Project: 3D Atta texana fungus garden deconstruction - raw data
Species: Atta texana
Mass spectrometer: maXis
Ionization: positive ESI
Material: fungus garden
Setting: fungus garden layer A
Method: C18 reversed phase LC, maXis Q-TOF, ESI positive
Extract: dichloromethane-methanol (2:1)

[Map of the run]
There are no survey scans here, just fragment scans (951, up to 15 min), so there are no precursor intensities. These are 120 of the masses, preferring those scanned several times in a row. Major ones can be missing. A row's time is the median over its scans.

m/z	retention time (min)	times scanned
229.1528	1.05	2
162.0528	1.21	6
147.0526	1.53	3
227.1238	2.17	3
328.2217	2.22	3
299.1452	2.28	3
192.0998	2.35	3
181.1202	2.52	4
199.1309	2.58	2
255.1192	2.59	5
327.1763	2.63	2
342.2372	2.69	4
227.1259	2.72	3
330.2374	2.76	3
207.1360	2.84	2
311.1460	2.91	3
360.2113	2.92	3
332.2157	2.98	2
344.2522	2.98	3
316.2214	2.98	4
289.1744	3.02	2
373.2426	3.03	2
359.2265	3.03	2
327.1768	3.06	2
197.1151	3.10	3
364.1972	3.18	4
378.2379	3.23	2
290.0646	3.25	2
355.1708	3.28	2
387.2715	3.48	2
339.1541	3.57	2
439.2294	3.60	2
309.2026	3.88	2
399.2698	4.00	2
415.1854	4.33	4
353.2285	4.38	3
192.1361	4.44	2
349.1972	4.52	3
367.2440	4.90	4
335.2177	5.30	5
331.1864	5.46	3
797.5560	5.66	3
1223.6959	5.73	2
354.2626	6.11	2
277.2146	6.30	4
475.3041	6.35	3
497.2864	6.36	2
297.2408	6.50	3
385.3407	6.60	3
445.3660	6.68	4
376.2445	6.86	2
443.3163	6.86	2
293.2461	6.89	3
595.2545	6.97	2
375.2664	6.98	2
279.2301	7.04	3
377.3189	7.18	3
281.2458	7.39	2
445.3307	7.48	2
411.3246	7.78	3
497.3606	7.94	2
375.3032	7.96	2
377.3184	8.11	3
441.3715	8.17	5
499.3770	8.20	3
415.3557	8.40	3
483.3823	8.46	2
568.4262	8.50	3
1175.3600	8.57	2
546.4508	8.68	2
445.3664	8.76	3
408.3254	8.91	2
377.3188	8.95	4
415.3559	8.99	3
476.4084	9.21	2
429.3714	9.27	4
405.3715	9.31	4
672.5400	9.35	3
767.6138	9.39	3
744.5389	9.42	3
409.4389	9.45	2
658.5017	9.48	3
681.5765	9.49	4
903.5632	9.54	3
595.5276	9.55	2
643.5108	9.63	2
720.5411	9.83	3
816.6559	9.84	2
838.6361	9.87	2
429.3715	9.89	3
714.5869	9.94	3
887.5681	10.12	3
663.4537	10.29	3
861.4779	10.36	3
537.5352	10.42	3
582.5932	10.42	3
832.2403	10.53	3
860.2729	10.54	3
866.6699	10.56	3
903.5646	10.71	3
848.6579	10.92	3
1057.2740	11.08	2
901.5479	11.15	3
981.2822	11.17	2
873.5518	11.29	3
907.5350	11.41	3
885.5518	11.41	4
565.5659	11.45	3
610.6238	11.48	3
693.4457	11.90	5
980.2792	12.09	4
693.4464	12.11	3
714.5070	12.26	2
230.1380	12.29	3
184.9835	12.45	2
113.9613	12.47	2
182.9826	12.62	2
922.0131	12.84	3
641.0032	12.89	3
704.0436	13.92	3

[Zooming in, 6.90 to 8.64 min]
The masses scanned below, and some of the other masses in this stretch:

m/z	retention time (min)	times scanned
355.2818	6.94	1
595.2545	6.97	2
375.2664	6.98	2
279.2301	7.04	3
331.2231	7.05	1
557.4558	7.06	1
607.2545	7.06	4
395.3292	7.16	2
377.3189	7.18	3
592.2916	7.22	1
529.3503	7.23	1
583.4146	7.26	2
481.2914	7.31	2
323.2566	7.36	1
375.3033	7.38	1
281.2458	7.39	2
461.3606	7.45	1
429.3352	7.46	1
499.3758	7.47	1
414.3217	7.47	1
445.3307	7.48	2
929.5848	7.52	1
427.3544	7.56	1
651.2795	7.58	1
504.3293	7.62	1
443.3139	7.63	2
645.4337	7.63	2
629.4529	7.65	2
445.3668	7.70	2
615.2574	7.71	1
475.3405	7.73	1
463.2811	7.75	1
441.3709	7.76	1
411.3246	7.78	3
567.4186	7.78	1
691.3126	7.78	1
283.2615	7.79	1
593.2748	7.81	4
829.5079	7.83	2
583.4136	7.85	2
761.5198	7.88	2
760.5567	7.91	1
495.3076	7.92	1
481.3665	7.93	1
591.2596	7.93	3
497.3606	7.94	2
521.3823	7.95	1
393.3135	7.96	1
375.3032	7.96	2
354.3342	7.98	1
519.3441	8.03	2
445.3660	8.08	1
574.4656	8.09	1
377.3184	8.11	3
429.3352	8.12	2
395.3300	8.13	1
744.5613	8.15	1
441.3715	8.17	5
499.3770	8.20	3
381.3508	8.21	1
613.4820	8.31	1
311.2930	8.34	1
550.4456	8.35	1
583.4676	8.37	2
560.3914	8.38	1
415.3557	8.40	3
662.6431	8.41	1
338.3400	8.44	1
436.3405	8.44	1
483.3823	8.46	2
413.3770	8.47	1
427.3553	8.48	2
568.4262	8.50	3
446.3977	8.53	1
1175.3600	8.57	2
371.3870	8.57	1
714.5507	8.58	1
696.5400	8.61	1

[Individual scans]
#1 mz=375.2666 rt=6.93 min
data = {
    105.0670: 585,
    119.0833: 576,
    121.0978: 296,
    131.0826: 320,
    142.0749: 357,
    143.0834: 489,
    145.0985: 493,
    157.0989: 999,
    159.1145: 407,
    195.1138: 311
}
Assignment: Tentative composition C27H35O+. This scan alone may not settle the call. Much of the strong signal is not assigned to this ion.

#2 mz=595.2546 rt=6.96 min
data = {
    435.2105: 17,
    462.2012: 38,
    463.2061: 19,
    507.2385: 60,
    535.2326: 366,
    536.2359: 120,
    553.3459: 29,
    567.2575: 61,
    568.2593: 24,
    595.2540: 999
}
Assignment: Ion C34H35N4O6+, likely [M+H]+ of C34H34N4O6; structure open. This scan alone may not settle the call. (p = 0.76).
Annotated peaks: 462.2012 = C26H28N3O5+; 507.2385 = C31H31N4O3+ loss of C3H4O3; 535.2326 = C32H31N4O4+ loss of C2H4O2; 567.2575 = C33H35N4O5+ loss of CO; 595.2540 = precursor

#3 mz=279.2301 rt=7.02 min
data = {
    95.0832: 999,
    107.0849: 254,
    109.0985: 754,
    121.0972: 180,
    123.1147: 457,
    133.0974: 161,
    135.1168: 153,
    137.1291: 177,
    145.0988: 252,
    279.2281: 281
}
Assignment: Tentative composition C18H31O2+. This scan alone may not settle the call. Much of the strong signal is not assigned to this ion.

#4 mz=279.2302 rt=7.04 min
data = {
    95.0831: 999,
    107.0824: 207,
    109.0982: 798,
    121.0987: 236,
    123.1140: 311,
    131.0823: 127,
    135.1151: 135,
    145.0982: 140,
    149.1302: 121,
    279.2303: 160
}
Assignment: Composition C18H31O2+; not identified further. This scan alone may not settle the call. Much of the strong signal is not assigned to this ion.

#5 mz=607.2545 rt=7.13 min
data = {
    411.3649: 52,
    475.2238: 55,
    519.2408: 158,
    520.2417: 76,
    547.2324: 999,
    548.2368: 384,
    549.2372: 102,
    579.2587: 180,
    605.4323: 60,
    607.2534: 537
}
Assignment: Tentative composition C35H35N4O6+. This scan alone may not settle the call. (p = 0.81).
Annotated peaks: 475.2238 = C28H31N2O5+; 519.2408 = C32H31N4O3+ loss of C3H4O3; 547.2324 = C33H31N4O4+ loss of C2H4O2; 579.2587 = C34H35N4O5+ loss of CO; 607.2534 = precursor

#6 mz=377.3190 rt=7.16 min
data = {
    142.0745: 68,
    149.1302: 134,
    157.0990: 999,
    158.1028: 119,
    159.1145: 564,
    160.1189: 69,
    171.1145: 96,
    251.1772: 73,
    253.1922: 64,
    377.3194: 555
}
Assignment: Tentative composition C28H41+. This scan alone may not settle the call. Much of the strong signal is not assigned to this ion.

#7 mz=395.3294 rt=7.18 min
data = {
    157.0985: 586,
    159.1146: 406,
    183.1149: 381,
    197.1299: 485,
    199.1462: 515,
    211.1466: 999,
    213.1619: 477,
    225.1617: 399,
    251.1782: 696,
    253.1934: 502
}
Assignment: Tentative composition C28H43O+. This ion alone may not settle the call. Much of the strong signal is not assigned to this ion.

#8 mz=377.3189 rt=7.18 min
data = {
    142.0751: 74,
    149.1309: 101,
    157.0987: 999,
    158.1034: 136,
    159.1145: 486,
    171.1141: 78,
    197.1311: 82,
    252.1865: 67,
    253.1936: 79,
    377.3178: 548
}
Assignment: Composition C28H41+; not identified further. This scan alone may not settle the call. Much of the strong signal is not assigned to this ion.

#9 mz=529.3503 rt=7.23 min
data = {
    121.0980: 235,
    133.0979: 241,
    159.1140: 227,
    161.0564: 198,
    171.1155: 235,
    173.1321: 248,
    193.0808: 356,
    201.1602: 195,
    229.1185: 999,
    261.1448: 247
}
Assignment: Small ions: 173.1321 C13H17+. No formula scored well. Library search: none.

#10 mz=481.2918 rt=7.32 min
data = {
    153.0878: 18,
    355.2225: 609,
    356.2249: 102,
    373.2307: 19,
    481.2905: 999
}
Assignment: Ion C28H42NaO5+, likely [M+Na]+ of C28H42O5; structure open. (p = 0.83).
Annotated peaks: 355.2225 = C21H32NaO3+; 481.2905 = precursor

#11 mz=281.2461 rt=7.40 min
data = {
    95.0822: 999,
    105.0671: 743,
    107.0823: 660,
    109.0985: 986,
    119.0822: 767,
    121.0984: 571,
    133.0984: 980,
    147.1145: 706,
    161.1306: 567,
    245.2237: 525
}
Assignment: Tentative composition C18H33O2+. This scan alone may not settle the call. Much of the strong signal is not assigned to this ion.

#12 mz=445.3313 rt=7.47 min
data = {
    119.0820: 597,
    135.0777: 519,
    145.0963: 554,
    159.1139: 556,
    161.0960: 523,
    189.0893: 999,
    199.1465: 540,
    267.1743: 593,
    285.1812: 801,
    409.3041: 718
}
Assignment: Composition C28H45O4+; not identified further. This scan alone may not settle the call. Much of the strong signal is not assigned to this ion.

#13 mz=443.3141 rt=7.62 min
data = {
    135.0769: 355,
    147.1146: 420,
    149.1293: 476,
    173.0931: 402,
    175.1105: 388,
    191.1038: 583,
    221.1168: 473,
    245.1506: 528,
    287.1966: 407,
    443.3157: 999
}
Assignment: Composition C28H43O4+; not identified further. This scan alone may not settle the call. Much of the strong signal is not assigned to this ion.

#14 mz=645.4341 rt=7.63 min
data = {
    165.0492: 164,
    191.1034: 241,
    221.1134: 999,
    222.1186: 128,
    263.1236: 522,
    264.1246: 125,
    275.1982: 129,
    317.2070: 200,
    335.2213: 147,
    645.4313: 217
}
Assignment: No formula scored well. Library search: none.

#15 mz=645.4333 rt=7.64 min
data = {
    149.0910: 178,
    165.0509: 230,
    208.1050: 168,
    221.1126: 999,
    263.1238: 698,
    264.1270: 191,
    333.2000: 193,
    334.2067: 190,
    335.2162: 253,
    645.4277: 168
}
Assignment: No formula scored well. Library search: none.

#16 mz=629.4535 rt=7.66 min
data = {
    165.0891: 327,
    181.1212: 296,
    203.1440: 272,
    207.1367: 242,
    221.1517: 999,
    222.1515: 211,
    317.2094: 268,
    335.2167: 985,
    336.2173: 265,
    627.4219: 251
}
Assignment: Tentative composition C42H61O4+. This scan alone may not settle the call.

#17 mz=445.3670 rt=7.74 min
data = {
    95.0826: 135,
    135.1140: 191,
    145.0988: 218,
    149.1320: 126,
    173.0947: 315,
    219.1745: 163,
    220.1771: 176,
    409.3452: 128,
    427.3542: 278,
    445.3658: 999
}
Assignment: Ion C29H49O3+, likely [M+H]+ of C29H48O3; structure open.

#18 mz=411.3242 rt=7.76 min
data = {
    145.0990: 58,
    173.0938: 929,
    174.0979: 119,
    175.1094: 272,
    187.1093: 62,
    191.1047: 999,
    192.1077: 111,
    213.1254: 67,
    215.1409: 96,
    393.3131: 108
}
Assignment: Composition C28H43O2+; not identified further. This scan alone may not settle the call. Much of the strong signal is not assigned to this ion.

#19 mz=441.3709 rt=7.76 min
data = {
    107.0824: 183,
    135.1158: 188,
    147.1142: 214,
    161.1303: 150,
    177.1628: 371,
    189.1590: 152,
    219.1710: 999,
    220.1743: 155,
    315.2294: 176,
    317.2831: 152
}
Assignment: Composition C30H49O2+; not identified further. This scan alone may not settle the call. Much of the strong signal is not assigned to this ion.

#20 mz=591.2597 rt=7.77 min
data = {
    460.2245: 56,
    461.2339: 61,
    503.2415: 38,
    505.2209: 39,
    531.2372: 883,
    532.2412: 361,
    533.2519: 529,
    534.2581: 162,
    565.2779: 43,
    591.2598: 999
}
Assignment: Ion C35H35N4O5+, likely [M+H]+ of C35H34N4O5; structure open. This scan alone may not settle the call. (p = 0.72).
Annotated peaks: 505.2209 = C31H29N4O3+ loss of C4H6O2; 531.2372 = C33H31N4O3+ loss of C2H4O2; 533.2519 = C33H33N4O3+ loss of C2H2O2; 591.2598 = precursor

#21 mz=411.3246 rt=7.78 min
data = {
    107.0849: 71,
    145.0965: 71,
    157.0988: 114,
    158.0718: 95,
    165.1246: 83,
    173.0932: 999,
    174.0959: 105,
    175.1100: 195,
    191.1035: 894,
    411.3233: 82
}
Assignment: Composition C28H43O2+; not identified further. This scan alone may not settle the call. Much of the strong signal is not assigned to this ion.

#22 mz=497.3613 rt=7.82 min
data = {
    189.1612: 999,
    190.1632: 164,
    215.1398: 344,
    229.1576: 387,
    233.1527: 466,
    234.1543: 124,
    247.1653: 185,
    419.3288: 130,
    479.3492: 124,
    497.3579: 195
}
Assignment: Composition C32H49O4+; not identified further. This scan alone may not settle the call. Much of the strong signal is not assigned to this ion.

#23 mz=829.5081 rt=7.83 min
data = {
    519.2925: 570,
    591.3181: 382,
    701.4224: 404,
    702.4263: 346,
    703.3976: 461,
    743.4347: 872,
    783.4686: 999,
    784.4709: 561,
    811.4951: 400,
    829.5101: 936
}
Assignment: Mass differences fit H2O to 811.4951, C2H6O to 783.4686. No formula scored well. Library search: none.

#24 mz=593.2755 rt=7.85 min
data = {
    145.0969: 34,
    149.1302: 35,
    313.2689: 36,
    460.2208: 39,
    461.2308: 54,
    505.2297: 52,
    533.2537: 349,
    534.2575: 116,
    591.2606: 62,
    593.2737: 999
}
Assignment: Tentative composition C35H37N4O5+. This scan alone may not settle the call. (p = 0.80).
Annotated peaks: 145.0969 = C6H13N2O2+; 460.2208 = C27H30N3O4+; 533.2537 = C33H33N4O3+ loss of C2H4O2; 593.2737 = precursor

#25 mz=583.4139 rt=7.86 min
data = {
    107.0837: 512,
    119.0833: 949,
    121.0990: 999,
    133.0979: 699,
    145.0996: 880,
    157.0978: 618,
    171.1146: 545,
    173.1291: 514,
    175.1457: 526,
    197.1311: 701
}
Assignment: Composition C40H55O3+; not identified further. Much of the strong signal is not assigned to this ion.

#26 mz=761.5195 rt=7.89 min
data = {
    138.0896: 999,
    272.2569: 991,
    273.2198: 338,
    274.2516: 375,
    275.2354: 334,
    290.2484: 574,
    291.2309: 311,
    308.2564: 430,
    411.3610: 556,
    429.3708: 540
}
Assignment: No formula scored well. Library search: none.

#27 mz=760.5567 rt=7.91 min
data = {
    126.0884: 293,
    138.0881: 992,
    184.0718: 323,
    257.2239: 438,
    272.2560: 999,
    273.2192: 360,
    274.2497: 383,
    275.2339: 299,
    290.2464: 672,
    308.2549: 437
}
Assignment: No formula scored well. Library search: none.

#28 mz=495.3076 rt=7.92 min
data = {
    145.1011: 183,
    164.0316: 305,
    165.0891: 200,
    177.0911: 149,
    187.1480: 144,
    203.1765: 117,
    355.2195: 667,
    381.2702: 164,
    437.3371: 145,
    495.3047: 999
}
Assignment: Small ions: 145.1011 C11H13+. No formula scored well. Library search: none.

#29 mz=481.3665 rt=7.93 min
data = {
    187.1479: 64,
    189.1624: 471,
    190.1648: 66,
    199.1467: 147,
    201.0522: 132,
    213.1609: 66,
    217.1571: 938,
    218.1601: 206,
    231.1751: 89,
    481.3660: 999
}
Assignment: Composition C32H49O3+; not identified further. This scan alone may not settle the call.

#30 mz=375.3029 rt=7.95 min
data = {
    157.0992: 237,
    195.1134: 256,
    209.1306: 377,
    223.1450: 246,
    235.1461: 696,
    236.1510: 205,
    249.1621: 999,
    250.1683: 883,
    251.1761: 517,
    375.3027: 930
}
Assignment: Tentative composition C28H39+. This scan alone may not settle the call.

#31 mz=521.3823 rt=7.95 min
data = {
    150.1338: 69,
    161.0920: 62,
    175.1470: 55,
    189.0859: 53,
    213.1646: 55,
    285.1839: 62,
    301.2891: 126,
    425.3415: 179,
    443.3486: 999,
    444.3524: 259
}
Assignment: Ion C31H53O6+, likely [M+H]+ of C31H52O6; structure open.

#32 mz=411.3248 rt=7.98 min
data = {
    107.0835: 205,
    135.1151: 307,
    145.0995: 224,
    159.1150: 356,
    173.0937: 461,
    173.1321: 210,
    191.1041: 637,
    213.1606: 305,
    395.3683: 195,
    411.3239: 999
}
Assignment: Tentative composition C28H43O2+. Much of the strong signal is not assigned to this ion.

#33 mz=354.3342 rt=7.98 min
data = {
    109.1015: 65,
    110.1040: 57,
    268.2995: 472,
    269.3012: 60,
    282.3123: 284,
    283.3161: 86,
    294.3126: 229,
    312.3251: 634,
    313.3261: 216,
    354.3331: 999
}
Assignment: Mass differences fit C2H2O to 312.3251, C2H4O2 to 294.3126. Small ions: 109.1015 C8H13+. No formula scored well. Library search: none.

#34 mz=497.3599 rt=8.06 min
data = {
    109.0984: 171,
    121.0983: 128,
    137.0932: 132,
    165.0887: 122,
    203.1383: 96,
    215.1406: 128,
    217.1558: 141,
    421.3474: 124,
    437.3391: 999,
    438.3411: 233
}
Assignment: Tentative composition C32H49O4+. This scan alone may not settle the call. (p = 0.89).
Annotated peaks: 421.3474 = C30H45O+ loss of C2H4O3; 437.3391 = C30H45O2+ loss of C2H4O2

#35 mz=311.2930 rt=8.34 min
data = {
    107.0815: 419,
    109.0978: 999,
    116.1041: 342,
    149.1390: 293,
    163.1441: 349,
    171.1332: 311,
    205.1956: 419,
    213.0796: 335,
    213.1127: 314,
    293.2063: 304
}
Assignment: Small ions: 107.0815 C3H11N2O2+. No formula scored well. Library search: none.

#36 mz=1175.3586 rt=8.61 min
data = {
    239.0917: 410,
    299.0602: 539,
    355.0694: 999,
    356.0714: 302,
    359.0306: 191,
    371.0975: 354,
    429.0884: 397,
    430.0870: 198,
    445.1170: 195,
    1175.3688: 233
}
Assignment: Reads as siloxane background ion. (p = 0.95)

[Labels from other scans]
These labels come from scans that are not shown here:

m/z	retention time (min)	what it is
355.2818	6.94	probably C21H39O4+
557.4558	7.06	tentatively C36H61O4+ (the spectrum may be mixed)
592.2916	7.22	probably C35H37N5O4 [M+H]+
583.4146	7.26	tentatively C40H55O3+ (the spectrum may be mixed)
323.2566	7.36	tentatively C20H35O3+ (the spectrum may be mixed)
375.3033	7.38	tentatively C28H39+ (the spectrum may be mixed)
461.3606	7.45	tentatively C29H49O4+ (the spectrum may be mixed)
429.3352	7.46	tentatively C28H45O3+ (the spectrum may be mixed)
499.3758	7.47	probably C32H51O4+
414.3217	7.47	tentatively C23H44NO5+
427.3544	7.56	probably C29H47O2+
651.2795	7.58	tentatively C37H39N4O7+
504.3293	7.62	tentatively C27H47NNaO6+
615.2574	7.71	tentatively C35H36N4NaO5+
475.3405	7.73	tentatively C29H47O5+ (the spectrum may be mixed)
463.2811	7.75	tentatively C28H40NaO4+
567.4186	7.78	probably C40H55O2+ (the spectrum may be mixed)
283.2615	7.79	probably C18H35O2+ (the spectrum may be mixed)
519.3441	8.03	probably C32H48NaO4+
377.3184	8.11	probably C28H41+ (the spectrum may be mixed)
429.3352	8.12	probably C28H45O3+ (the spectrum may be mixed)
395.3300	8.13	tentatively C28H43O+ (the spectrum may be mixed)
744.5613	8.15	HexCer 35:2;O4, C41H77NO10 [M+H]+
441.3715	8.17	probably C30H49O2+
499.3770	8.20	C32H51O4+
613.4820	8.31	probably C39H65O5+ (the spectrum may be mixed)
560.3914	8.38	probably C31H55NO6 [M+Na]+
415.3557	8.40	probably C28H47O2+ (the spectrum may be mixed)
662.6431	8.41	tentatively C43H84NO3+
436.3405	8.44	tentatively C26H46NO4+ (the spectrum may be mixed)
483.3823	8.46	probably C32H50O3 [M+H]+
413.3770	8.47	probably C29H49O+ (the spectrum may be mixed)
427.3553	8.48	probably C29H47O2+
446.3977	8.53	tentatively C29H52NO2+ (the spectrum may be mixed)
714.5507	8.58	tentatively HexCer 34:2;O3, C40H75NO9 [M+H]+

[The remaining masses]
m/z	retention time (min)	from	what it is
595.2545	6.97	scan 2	probably C34H34N4O6 [M+H]+
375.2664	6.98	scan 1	tentatively C27H35O+ (the spectrum may be mixed)
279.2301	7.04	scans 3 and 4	tentatively C18H31O2+ (the spectrum may be mixed)
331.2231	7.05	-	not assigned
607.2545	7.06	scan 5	tentatively C35H35N4O6+
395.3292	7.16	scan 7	tentatively C28H43O+ (the spectrum may be mixed)
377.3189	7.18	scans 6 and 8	tentatively C28H41+ (the spectrum may be mixed)
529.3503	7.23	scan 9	not assigned
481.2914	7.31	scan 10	probably C28H42O5 [M+Na]+
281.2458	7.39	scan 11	tentatively C18H33O2+ (the spectrum may be mixed)
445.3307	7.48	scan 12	probably C28H45O4+ (the spectrum may be mixed)
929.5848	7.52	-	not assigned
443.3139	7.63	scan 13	probably C28H43O4+ (the spectrum may be mixed)
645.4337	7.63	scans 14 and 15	not assigned
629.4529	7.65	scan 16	tentatively C42H61O4+
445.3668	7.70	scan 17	probably C29H48O3 [M+H]+
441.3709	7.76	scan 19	probably C30H49O2+ (the spectrum may be mixed)
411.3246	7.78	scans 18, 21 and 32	probably C28H43O2+ (the spectrum may be mixed)
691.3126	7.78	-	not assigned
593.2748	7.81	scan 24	tentatively C35H37N4O5+
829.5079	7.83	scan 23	not assigned
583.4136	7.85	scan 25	probably C40H55O3+ (the spectrum may be mixed)
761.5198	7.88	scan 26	not assigned
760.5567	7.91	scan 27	not assigned
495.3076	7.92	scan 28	not assigned
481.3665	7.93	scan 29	probably C32H49O3+
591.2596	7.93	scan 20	probably C35H34N4O5 [M+H]+
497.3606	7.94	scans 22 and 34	probably C32H49O4+ (the spectrum may be mixed)
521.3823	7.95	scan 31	probably C31H52O6 [M+H]+
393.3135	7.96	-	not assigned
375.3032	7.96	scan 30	tentatively C28H39+
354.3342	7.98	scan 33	not assigned
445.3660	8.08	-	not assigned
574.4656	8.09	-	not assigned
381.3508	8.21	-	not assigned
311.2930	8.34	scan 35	not assigned
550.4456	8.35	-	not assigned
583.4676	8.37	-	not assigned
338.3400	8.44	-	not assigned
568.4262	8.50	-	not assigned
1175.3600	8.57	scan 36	probably a siloxane background ion
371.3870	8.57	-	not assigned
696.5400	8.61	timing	probably [M+H-H2O]+ of the molecule that gives 714.5507 (tentatively HexCer 34:2;O3)

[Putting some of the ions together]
- At 8.58 min, 2 masses probably come from one molecule, tentatively HexCer 34:2;O3 (C40H75NO9): 714.5507 [M+H]+ and 696.5400 [M+H-H2O]+.